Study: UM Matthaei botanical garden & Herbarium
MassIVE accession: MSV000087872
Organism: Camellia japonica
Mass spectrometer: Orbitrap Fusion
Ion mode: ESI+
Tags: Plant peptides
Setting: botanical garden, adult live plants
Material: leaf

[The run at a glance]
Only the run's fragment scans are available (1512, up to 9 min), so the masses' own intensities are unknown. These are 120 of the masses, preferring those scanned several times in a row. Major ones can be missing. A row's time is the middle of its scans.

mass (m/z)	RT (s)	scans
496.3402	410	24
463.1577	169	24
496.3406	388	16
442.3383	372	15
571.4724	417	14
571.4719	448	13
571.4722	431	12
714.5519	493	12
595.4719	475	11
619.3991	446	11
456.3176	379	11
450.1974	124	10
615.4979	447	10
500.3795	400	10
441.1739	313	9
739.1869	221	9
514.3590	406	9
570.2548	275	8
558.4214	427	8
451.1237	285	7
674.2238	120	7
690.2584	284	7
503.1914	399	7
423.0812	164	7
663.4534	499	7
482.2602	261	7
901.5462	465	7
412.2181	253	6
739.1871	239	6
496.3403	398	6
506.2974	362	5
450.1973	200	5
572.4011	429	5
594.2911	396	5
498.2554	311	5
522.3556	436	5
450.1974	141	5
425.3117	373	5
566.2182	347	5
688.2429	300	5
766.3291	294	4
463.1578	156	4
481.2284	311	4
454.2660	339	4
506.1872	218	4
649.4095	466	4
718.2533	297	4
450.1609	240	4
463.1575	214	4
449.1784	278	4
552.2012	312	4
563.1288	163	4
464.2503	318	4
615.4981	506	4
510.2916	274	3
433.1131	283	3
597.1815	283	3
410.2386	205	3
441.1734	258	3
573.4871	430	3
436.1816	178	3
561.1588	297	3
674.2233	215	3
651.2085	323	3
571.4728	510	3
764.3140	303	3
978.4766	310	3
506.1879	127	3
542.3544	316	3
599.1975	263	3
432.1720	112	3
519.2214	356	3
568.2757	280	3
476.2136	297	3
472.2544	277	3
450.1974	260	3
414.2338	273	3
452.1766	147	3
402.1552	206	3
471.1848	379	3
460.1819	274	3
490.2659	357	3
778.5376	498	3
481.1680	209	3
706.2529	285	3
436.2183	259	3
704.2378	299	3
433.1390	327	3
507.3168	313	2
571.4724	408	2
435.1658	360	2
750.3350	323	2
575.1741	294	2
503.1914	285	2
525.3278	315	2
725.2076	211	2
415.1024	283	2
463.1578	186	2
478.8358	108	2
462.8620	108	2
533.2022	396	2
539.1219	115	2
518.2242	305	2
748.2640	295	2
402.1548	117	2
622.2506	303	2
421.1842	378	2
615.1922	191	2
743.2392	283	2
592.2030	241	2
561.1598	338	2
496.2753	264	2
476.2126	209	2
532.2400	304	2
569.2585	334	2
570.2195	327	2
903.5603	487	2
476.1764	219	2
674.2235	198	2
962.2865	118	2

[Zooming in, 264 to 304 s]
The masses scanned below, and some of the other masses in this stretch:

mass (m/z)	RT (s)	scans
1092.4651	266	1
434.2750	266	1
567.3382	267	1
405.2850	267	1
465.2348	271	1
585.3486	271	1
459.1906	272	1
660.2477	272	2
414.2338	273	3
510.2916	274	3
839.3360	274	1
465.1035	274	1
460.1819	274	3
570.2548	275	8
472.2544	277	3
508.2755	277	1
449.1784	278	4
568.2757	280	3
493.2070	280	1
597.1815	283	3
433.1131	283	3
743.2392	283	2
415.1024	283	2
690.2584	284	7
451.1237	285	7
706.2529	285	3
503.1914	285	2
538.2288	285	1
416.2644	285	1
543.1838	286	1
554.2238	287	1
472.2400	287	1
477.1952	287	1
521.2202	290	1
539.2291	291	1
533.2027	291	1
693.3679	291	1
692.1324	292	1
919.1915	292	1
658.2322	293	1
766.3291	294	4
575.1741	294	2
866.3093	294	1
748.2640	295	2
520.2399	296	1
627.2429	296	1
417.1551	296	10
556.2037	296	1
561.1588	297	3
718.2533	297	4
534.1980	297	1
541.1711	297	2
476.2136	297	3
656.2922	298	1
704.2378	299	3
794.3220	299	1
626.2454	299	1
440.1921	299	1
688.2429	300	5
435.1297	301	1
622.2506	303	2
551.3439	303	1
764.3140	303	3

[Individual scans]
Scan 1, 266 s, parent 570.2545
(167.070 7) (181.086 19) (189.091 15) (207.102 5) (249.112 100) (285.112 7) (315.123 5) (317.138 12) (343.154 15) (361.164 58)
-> C27H40NO12+; most likely C27H36O12 as [M+NH4]+. No structure assigned.
Fragment ions: 167.070 C9H11O3+; 181.086 C10H13O3+; 189.091 C12H13O2+; 207.102 C12H15O3+; 249.112 C14H17O4+; 285.112 C17H17O4+; 315.123 C18H19O5+; 317.138 C18H21O5+; 343.154 C20H23O5+; 361.164 C20H25O6+

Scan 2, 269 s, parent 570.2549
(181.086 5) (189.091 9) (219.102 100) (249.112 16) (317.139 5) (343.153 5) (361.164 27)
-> C27H40NO12+; most likely C27H36O12 as [M+NH4]+. No structure assigned.
Fragment ions: 181.086 C10H13O3+; 189.091 C12H13O2+; 219.102 C13H15O3+; 249.112 C14H17O4+; 317.139 C18H21O5+; 343.153 C20H23O5+; 361.164 C20H25O6+

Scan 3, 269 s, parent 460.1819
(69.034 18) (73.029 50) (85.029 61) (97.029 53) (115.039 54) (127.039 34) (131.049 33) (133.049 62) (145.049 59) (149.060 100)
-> The ion is C20H30NO11+.
Fragment ions: 69.034 C4H5O+; 73.029 C3H5O2+; 85.029 C4H5O2+; 97.029 C5H5O2+; 115.039 C5H7O3+; 127.039 C6H7O3+; 131.049 C9H7O+; 133.049 C5H9O4+; 145.049 C6H9O4+; 149.060 C9H9O2+

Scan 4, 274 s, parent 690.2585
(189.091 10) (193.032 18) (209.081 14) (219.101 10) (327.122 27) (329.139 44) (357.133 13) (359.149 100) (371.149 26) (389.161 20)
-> The ion is C28H45NNaO17+. This ion alone may not settle the call.
Fragment ions: 189.091 C12H13O2+; 193.032 C4H10NaO7+; 209.081 C11H13O4+; 219.101 C13H15O3+; 329.139 C19H21O5+; 357.133 C20H21O6+; 359.149 C20H23O6+; 371.149 C21H23O6+

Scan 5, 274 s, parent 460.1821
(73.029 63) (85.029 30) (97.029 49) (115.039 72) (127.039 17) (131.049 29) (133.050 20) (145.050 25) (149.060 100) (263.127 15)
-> C20H30NO11+; most likely C20H26O11 as [M+NH4]+. No structure assigned.
Chance of each structure for C20H26O11 [M+NH4]+: 49% O=C(C=Cc1ccccc1)OC1OC(COC2OCC(O)C(O)C2O)C(O)C(O)C1O; 5% 1-O-E-Cinnamoyl-(6-arabinosylglucose), O=C(C=Cc1ccccc1)OC1OC(COC2OC(CO)C(O)C2O)C(O)C(O)C1O; 46% other
Fragment ions: 73.029 C3H5O2+; 85.029 C4H5O2+; 97.029 C5H5O2+; 115.039 C5H7O3+; 127.039 C6H7O3+; 131.049 C9H7O+; 133.050 C5H9O4+; 145.050 C6H9O4+; 149.060 C9H9O2+; 263.127 C15H19O4+

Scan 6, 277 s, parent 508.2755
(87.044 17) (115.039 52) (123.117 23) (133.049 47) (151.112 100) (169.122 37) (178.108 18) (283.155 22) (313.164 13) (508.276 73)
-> C23H42NO11+; most likely C23H38O11 as [M+NH4]+. No structure assigned. This scan alone may not settle the call.
Fragment ions: 87.044 C4H7O2+; 115.039 C5H7O3+; 123.117 C9H15+; 133.049 C5H9O4+; 151.112 C10H15O+; 169.122 C10H17O2+; 178.108 C7H16NO4+; 283.155 C15H23O5+; 313.164 C16H25O6+; 508.276 C23H42NO11+ (precursor)

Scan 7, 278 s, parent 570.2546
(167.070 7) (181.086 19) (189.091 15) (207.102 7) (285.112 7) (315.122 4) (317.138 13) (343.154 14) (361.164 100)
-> [M+NH4]+ of C27H36O12; a weak lead is COc1cc(C2Oc3c(OC)cc(CCCO)cc3C2COC2OC(CO)C(O)C(O)C2O)cc(OC)c1O or something close to it.
Fragment ions: 167.070 C9H11O3+; 181.086 C10H13O3+; 189.091 C12H13O2+; 207.102 C12H15O3+; 285.112 C17H17O4+; 315.122 C18H19O5+; 317.138 C18H21O5+; 343.154 C20H23O5+; 361.164 C20H25O6+

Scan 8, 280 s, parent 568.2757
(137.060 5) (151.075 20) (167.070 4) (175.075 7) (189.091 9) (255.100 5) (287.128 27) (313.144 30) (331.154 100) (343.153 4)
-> C28H42NO11+; most likely C28H38O11 as [M+NH4]+. No structure assigned.
Fragment ions: 137.060 C8H9O2+; 151.075 C9H11O2+; 167.070 C9H11O3+; 175.075 C11H11O2+; 189.091 C12H13O2+; 287.128 C17H19O4+; 313.144 C19H21O4+; 331.154 C19H23O5+

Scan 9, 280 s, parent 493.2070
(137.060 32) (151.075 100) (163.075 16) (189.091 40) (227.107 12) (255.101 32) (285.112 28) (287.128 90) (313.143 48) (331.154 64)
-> C25H33O10+; most likely C25H32O10 as [M+H]+. No structure assigned.
Fragment ions: 137.060 C8H9O2+; 151.075 C9H11O2+; 163.075 C10H11O2+; 189.091 C12H13O2+; 227.107 C15H15O2+; 255.101 C16H15O3+; 285.112 C17H17O4+; 287.128 C17H19O4+; 313.143 C19H21O4+; 331.154 C19H23O5+

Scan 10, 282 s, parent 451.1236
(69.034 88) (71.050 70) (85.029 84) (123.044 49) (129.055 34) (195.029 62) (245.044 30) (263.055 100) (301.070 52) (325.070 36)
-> C21H22O11, [M+H]+: Astilbin or an isomer (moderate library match). CC1OC(OC2C(=O)c3c(O)cc(O)cc3OC2c2ccc(O)c(O)c2)C(O)C(O)C1O.
Fragment ions: 69.034 C4H5O+; 71.050 C4H7O+; 85.029 C4H5O2+; 123.044 C7H7O2+; 129.055 C6H9O3+; 195.029 C9H7O5+; 245.044 C13H9O5+; 263.055 C13H11O6+; 301.070 C16H13O6+; 325.070 C18H13O6+

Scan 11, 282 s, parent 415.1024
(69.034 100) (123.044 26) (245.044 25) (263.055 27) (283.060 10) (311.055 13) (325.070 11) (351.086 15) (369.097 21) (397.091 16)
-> Appears at about the same time as scan 10, and together they fit one molecule, C21H22O11, as [M+H]+ there and [M+H-2H2O]+ here. So this ion is probably C21H19O9+.
Fragment ions: 69.034 C4H5O+; 123.044 C7H7O2+; 245.044 C13H9O5+; 263.055 C13H11O6+; 283.060 C16H11O5+; 311.055 C17H11O6+; 325.070 C18H13O6+; 351.086 C20H15O6+; 369.097 C20H17O7+; 397.091 C21H17O8+

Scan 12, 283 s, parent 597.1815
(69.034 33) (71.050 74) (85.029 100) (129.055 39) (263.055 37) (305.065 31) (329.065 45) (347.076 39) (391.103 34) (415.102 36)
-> C27H33O15+; most likely C27H32O15 as [M+H]+. No structure assigned.
Fragment ions: 69.034 C4H5O+; 71.050 C4H7O+; 85.029 C4H5O2+; 129.055 C6H9O3+; 263.055 C13H11O6+; 305.065 C15H13O7+; 329.065 C17H13O7+; 347.076 C17H15O8+; 391.103 C19H19O9+; 415.102 C21H19O9+

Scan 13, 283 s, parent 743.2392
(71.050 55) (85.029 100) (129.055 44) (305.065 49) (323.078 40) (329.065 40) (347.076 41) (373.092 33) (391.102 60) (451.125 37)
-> C33H43O19+; most likely C33H42O19 as [M+H]+. No structure assigned.
Fragment ions: 71.050 C4H7O+; 85.029 C4H5O2+; 129.055 C6H9O3+; 305.065 C15H13O7+; 323.078 C15H15O8+; 329.065 C17H13O7+; 347.076 C17H15O8+; 373.092 C19H17O8+; 391.102 C19H19O9+; 451.125 C21H23O11+

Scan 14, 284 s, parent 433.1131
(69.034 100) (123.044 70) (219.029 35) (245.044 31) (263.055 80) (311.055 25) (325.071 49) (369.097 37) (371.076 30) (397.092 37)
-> Comes out with scan 10, and together they fit one molecule, C21H22O11, as [M+H]+ there and [M+H-H2O]+ here. That would make the ion C21H21O10+.
Fragment ions: 69.034 C4H5O+; 123.044 C7H7O2+; 219.029 C11H7O5+; 245.044 C13H9O5+; 263.055 C13H11O6+; 311.055 C17H11O6+; 325.071 C18H13O6+; 369.097 C20H17O7+; 371.076 C19H15O8+; 397.092 C21H17O8+

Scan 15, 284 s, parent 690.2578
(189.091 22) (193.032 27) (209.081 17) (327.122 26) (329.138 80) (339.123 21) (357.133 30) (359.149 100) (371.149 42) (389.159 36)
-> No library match. Candidate ion formulas, none certain: C34H44NO12S+, score 0.46.

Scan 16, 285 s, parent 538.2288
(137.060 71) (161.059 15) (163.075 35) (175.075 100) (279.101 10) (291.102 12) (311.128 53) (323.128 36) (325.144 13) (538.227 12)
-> [M+NH4]+ of C26H32O11; a weak lead is COc1cc(C2Oc3c(OC)cc(C=CCO)cc3C2COC2OC(CO)C(O)C(O)C2O)ccc1O or something close to it. Class: 2-arylbenzofuran flavonoids.
Fragment ions: 137.060 C8H9O2+; 161.059 C10H9O2+; 163.075 C10H11O2+; 175.075 C11H11O2+; 279.101 C18H15O3+; 291.102 C19H15O3+; 311.128 C19H19O4+; 325.144 C20H21O4+; 538.227 C26H36NO11+ (precursor)

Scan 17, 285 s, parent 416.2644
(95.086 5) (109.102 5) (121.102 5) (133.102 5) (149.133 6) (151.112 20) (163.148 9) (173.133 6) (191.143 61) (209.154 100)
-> C21H38NO7+; most likely C21H34O7 as [M+NH4]+. No structure assigned.
Fragment ions: 95.086 C7H11+; 109.102 C8H13+; 121.102 C9H13+; 133.102 C10H13+; 149.133 C11H17+; 151.112 C10H15O+; 163.148 C12H19+; 173.133 C13H17+; 191.143 C13H19O+; 209.154 C13H21O2+

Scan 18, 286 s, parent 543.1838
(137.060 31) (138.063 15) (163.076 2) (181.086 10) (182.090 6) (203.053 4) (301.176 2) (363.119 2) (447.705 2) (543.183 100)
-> Comes out with scan 16, and the two masses fit one molecule, C26H32O11, as [M+NH4]+ there and [M+Na]+ here. The ion is then C26H32NaO11+.
Chance of each structure for C26H32O11 [M+Na]+: 22% Matairesinoside, COc1cc(CC2COC(=O)C2Cc2ccc(OC3OC(CO)C(O)C(O)C3O)c(OC)c2)ccc1O; 5% COc1cc(C2Oc3c(OC)cc(C=CCOC4OC(CO)C(O)C(O)C4O)cc3C2CO)ccc1O; 4% Styraxlignolide d, COc1cc(CC2C(=O)OCC2Cc2ccc(OC3OC(CO)C(O)C(O)C3O)c(OC)c2)ccc1O; 69% other
Fragment ions: 137.060 C8H9O2+; 163.076 C10H11O2+; 181.086 C10H13O3+; 203.053 C6H12NaO6+; 543.183 C26H32NaO11+ (precursor)

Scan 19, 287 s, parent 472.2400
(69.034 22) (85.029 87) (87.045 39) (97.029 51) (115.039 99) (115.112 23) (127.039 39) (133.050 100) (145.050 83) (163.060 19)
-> Best ion formula, uncertain: C19H38NO12+.
Fragment ions: 69.034 C4H5O+; 85.029 C4H5O2+; 87.045 C4H7O2+; 97.029 C5H5O2+; 115.039 C5H7O3+; 115.112 C7H15O+; 127.039 C6H7O3+; 133.050 C5H9O4+; 145.050 C6H9O4+; 163.060 C6H11O5+

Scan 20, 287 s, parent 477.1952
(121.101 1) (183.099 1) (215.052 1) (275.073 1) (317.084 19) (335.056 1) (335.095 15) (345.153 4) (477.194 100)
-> C19H34NaO12+; most likely C19H34O12 as [M+Na]+. No structure assigned. Class: Fatty Acyls.
Fragment ions: 121.101 C9H13+; 183.099 C8H16NaO3+; 215.052 C7H12NaO6+; 275.073 C9H16NaO8+; 317.084 C11H18NaO9+; 335.095 C11H20NaO10+; 345.153 C14H26NaO8+; 477.194 C19H34NaO12+ (precursor)

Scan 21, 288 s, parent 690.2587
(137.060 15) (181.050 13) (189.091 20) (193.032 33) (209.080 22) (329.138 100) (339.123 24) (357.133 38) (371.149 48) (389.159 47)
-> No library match. No confident formula. Fragments with one fitting formula: 137.060 C8H9O2+.

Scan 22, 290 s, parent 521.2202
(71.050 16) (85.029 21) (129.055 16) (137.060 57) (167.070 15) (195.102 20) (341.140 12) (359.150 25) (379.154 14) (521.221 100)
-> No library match. No confident formula. Fragments with one fitting formula: 129.055 C6H9O3+, 85.029 C4H5O2+.

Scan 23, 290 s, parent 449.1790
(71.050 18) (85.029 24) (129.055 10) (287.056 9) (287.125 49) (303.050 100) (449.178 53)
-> Best ion formula, uncertain: C21H30NaO9+.
Fragment ions: 71.050 C4H7O+; 85.029 C4H5O2+; 129.055 C6H9O3+; 287.125 C15H20NaO4+; 449.178 C21H30NaO9+ (precursor)

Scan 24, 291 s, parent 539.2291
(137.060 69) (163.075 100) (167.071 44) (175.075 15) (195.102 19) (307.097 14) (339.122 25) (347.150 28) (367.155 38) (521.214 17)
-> Best ion formula, uncertain: C30H35O9+.
Fragment ions: 137.060 C8H9O2+; 163.075 C10H11O2+; 167.071 C9H11O3+; 175.075 C11H11O2+; 195.102 C11H15O3+; 307.097 C19H15O4+; 347.150 C19H23O6+; 367.155 C22H23O5+

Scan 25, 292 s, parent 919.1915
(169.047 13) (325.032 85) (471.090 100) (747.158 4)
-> The ion is C42H40NaO22+.
Fragment ions: 169.047 C6H10NaO4+; 325.032 C15H10NaO7+; 471.090 C21H20NaO11+

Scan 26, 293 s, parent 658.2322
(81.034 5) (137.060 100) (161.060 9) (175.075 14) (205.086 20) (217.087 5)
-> Best ion formula, uncertain: C33H40NO11S+.
Fragment ions: 81.034 C5H5O+; 137.060 C8H9O2+; 161.060 C10H9O2+; 175.075 C11H11O2+; 205.086 C12H13O3+; 217.087 C13H13O3+

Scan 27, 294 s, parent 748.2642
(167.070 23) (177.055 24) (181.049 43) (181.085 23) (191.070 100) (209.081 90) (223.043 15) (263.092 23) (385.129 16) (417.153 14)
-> Best ion formula, uncertain: C30H47NNaO19+. This ion alone may not settle the call.
Fragment ions: 167.070 C9H11O3+; 177.055 C10H9O3+; 181.049 C9H9O4+; 181.085 C10H13O3+; 191.070 C11H11O3+; 209.081 C11H13O4+; 223.043 C5H12NaO8+; 263.092 C14H15O5+; 385.129 C21H21O7+; 417.153 C20H26NaO8+

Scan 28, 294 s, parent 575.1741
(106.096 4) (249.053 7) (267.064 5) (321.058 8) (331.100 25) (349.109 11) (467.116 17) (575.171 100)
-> [M+Na]+ of C26H32O13; a weak lead is benzyl 2-neohesperidosyloxy-6-hydroxybenzoate, CC1OC(OC2C(Oc3cccc(O)c3C(=O)OCc3ccccc3)OC(CO)C(O)C2O)C(O)C(O)C1O or something close to it.
Fragment ions: 249.053 C14H10NaO3+; 267.064 C14H12NaO4+; 321.058 C13H14NaO8+; 331.100 C12H20NaO9+; 467.116 C19H24NaO12+; 575.171 C26H32NaO13+ (precursor)

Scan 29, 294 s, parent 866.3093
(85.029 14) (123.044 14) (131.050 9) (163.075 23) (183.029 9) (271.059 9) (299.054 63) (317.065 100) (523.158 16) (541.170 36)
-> Best ion formula, uncertain: C40H52NO20+. This ion alone may not settle the call.
Fragment ions: 85.029 C4H5O2+; 123.044 C7H7O2+; 131.050 C9H7O+; 163.075 C10H11O2+; 183.029 C8H7O5+; 271.059 C15H11O5+; 299.054 C16H11O6+; 317.065 C16H13O7+; 541.170 C28H29O11+

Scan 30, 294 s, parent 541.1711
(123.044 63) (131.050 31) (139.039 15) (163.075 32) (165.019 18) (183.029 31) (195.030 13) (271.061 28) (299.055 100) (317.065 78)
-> Best ion formula, uncertain: C28H29O11+.
Fragment ions: 123.044 C7H7O2+; 131.050 C9H7O+; 139.039 C7H7O3+; 163.075 C10H11O2+; 165.019 C8H5O4+; 183.029 C8H7O5+; 195.030 C9H7O5+; 271.061 C15H11O5+; 299.055 C16H11O6+; 317.065 C16H13O7+

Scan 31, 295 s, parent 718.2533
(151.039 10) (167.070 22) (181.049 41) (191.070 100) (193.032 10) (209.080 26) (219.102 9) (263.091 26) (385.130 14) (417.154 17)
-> Best ion formula, uncertain: C29H45NNaO18+. This ion alone may not settle the call.
Fragment ions: 151.039 C8H7O3+; 167.070 C9H11O3+; 181.049 C9H9O4+; 191.070 C11H11O3+; 193.032 C4H10NaO7+; 209.080 C11H13O4+; 219.102 C13H15O3+; 263.091 C14H15O5+; 385.130 C21H21O7+

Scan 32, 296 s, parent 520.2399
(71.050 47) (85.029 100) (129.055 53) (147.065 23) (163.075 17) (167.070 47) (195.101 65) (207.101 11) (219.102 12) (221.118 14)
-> C23H38NO12+; most likely C23H34O12 as [M+NH4]+. No structure assigned.
Chance of each structure for C23H34O12 [M+NH4]+: 26% CC=Cc1cc(OC)c(OC2OC(COC3OC(C)C(O)C(O)C3O)C(O)C(O)C2O)c(OC)c1; 74% other
Fragment ions: 71.050 C4H7O+; 85.029 C4H5O2+; 129.055 C6H9O3+; 147.065 C6H11O4+; 163.075 C10H11O2+; 167.070 C9H11O3+; 195.101 C11H15O3+; 207.101 C12H15O3+; 219.102 C13H15O3+; 221.118 C13H17O3+

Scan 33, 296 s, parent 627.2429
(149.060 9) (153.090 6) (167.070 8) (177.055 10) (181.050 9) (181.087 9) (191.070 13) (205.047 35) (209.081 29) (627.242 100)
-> [M+Na]+ of C31H40O12; a weak lead is COc1cc(C(O)C(CO)Oc2ccc(C(O)C(CO)Oc3c(OC)cc(CCCO)cc3OC)cc2OC)ccc1O or something close to it. This scan alone may not settle the call.
Chance of each structure for C31H40O12 [M+Na]+: 33% COc1cc(C(O)C(CO)Oc2ccc(C(O)C(CO)Oc3c(OC)cc(CCCO)cc3OC)cc2OC)ccc1O; 67% other
Fragment ions: 149.060 C9H9O2+; 153.090 C9H13O2+; 167.070 C9H11O3+; 177.055 C10H9O3+; 181.050 C9H9O4+; 181.087 C10H13O3+; 191.070 C11H11O3+; 205.047 C9H10NaO4+; 209.081 C11H13O4+; 627.242 C31H40NaO12+ (precursor)

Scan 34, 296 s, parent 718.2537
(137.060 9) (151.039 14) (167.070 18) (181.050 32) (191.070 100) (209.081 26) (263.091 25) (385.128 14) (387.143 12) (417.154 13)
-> Best ion formula, uncertain: C29H45NNaO18+. This ion alone may not settle the call.
Fragment ions: 137.060 C8H9O2+; 151.039 C8H7O3+; 167.070 C9H11O3+; 181.050 C9H9O4+; 191.070 C11H11O3+; 209.081 C11H13O4+; 263.091 C14H15O5+; 385.128 C21H21O7+

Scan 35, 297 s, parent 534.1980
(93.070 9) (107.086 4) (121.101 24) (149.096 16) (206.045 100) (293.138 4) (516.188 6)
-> Best ion formula, uncertain: C26H32NO11+.
Fragment ions: 93.070 C7H9+; 107.086 C8H11+; 121.101 C9H13+; 149.096 C10H13O+; 206.045 C10H8NO4+; 293.138 C16H21O5+; 516.188 C26H30NO10+

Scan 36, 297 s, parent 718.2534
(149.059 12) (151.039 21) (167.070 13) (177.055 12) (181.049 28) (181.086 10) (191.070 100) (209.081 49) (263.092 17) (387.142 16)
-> Best ion formula, uncertain: C29H45NNaO18+. This ion alone may not settle the call.
Fragment ions: 149.059 C9H9O2+; 151.039 C8H7O3+; 167.070 C9H11O3+; 177.055 C10H9O3+; 181.049 C9H9O4+; 181.086 C10H13O3+; 191.070 C11H11O3+; 209.081 C11H13O4+; 263.092 C14H15O5+; 387.142 C19H24NaO7+

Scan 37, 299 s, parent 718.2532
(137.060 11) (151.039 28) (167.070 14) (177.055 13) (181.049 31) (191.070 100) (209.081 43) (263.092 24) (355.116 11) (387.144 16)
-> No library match. Candidate ion formulas, none certain: C29H45NNaO18+, score 0.21.

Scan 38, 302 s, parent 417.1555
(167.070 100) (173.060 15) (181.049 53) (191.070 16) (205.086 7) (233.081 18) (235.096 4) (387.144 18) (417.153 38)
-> Tentatively Ciwujiatone, COc1cc(C(=O)C2COC(c3cc(OC)c(O)c(OC)c3)C2CO)cc(OC)c1O (C22H26O9, [M+H-H2O]+).
Chance of each structure for C22H26O9 [M+H-H2O]+: 60% Ciwujiatone, COc1cc(C(=O)C2COC(c3cc(OC)c(O)c(OC)c3)C2CO)cc(OC)c1O; 3% COc1cc(C2OCC3C2COC3(O)c2cc(OC)c(O)c(OC)c2)cc(OC)c1O (in silico); 37% other
Fragment ions: 167.070 C9H11O3+; 173.060 C11H9O2+; 181.049 C9H9O4+; 191.070 C11H11O3+; 205.086 C12H13O3+; 233.081 C13H13O4+; 235.096 C13H15O4+; 387.144 C21H23O7+; 417.153 C22H25O8+ (precursor)

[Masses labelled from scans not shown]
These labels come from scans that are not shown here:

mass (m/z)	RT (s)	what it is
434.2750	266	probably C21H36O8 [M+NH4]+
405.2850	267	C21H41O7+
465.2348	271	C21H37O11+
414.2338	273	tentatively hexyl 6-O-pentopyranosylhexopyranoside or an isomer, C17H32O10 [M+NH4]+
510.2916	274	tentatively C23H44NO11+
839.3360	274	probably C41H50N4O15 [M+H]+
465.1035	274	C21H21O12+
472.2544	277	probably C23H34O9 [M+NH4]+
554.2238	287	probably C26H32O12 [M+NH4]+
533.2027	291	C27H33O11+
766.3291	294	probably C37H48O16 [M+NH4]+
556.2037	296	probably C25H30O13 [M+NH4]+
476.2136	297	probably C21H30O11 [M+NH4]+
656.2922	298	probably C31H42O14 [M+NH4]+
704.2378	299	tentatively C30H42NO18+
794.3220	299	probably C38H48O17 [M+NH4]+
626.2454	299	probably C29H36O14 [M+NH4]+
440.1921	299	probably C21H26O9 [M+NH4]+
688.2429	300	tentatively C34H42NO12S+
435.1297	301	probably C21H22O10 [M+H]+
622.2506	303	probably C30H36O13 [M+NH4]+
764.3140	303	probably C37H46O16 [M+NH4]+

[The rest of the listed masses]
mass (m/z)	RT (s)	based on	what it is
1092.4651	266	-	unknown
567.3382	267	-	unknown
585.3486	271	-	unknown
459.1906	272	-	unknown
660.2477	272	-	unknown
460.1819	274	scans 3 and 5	probably C20H26O11 [M+NH4]+
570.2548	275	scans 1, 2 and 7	tentatively COc1cc(C2Oc3c(OC)cc(CCCO)cc3C2COC2OC(CO)C(O)C(O)C2O)cc(OC)c1O or an isomer, C27H36O12 [M+NH4]+
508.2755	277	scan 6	probably C23H38O11 [M+NH4]+
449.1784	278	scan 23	tentatively C21H30NaO9+
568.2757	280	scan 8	probably C28H38O11 [M+NH4]+
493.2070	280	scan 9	probably C25H32O10 [M+H]+
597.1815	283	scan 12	probably C27H32O15 [M+H]+
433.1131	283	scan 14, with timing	probably [M+H-H2O]+ of the molecule that gives 451.1237 (tentatively Astilbin or an isomer)
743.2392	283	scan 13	probably C33H42O19 [M+H]+
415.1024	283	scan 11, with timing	probably [M+H-2H2O]+ of the molecule that gives 451.1237 (tentatively Astilbin or an isomer)
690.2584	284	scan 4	probably C28H45NNaO17+
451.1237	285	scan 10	tentatively Astilbin or an isomer, C21H22O11 [M+H]+
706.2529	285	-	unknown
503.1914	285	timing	probably [M+H-H2O]+ of the molecule that gives 538.2288 (C26H32O11)
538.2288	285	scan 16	tentatively COc1cc(C2Oc3c(OC)cc(C=CCO)cc3C2COC2OC(CO)C(O)C(O)C2O)ccc1O or an isomer, C26H32O11 [M+NH4]+
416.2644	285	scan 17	probably C21H34O7 [M+NH4]+
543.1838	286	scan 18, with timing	probably [M+Na]+ of the molecule that gives 538.2288 (C26H32O11)
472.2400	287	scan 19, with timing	probably [M+NH4]+ of the molecule that gives 477.1952 (C19H34O12)
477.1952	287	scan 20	probably C19H34O12 [M+Na]+
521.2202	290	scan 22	unknown
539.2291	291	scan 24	tentatively C30H35O9+
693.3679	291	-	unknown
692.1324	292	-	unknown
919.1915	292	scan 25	C42H40NaO22+
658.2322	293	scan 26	tentatively C33H40NO11S+
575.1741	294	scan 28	tentatively benzyl 2-neohesperidosyloxy-6-hydroxybenzoate or an isomer, C26H32O13 [M+Na]+
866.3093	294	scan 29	tentatively C40H52NO20+
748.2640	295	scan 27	tentatively C30H47NNaO19+
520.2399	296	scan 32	probably C23H34O12 [M+NH4]+
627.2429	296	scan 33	tentatively COc1cc(C(O)C(CO)Oc2ccc(C(O)C(CO)Oc3c(OC)cc(CCCO)cc3OC)cc2OC)ccc1O or an isomer, C31H40O12 [M+Na]+
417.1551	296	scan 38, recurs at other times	tentatively Ciwujiatone, C22H26O9 [M+H-H2O]+ (perhaps background, or a peak's tail)
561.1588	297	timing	probably [M+Na]+ of the molecule that gives 556.2037 (C25H30O13)
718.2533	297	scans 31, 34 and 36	tentatively C29H45NNaO18+
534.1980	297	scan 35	tentatively C26H32NO11+
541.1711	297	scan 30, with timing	tentatively C28H29O11+, though it may just be [M+K]+ of the molecule that gives 520.2399 (C23H34O12)
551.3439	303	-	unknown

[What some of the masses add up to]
- At 285 s, 3 masses probably come from one molecule, tentatively Astilbin or an isomer (C21H22O11): 451.1237 [M+H]+, 433.1131 [M+H-H2O]+ and 415.1024 [M+H-2H2O]+.
- At 285 s, 3 masses probably come from one molecule, tentatively COc1cc(C2Oc3c(OC)cc(C=CCO)cc3C2COC2OC(CO)C(O)C(O)C2O)ccc1O or an isomer (C26H32O11): 538.2288 [M+NH4]+, 543.1838 [M+Na]+ and 503.1914 [M+H-H2O]+.
- At 287 s, 2 masses probably come from one molecule, C19H34O12: 477.1952 [M+Na]+ and 472.2400 [M+NH4]+.
- At 296 s, 2 masses probably come from one molecule, C25H30O13: 556.2037 [M+NH4]+ and 561.1588 [M+Na]+.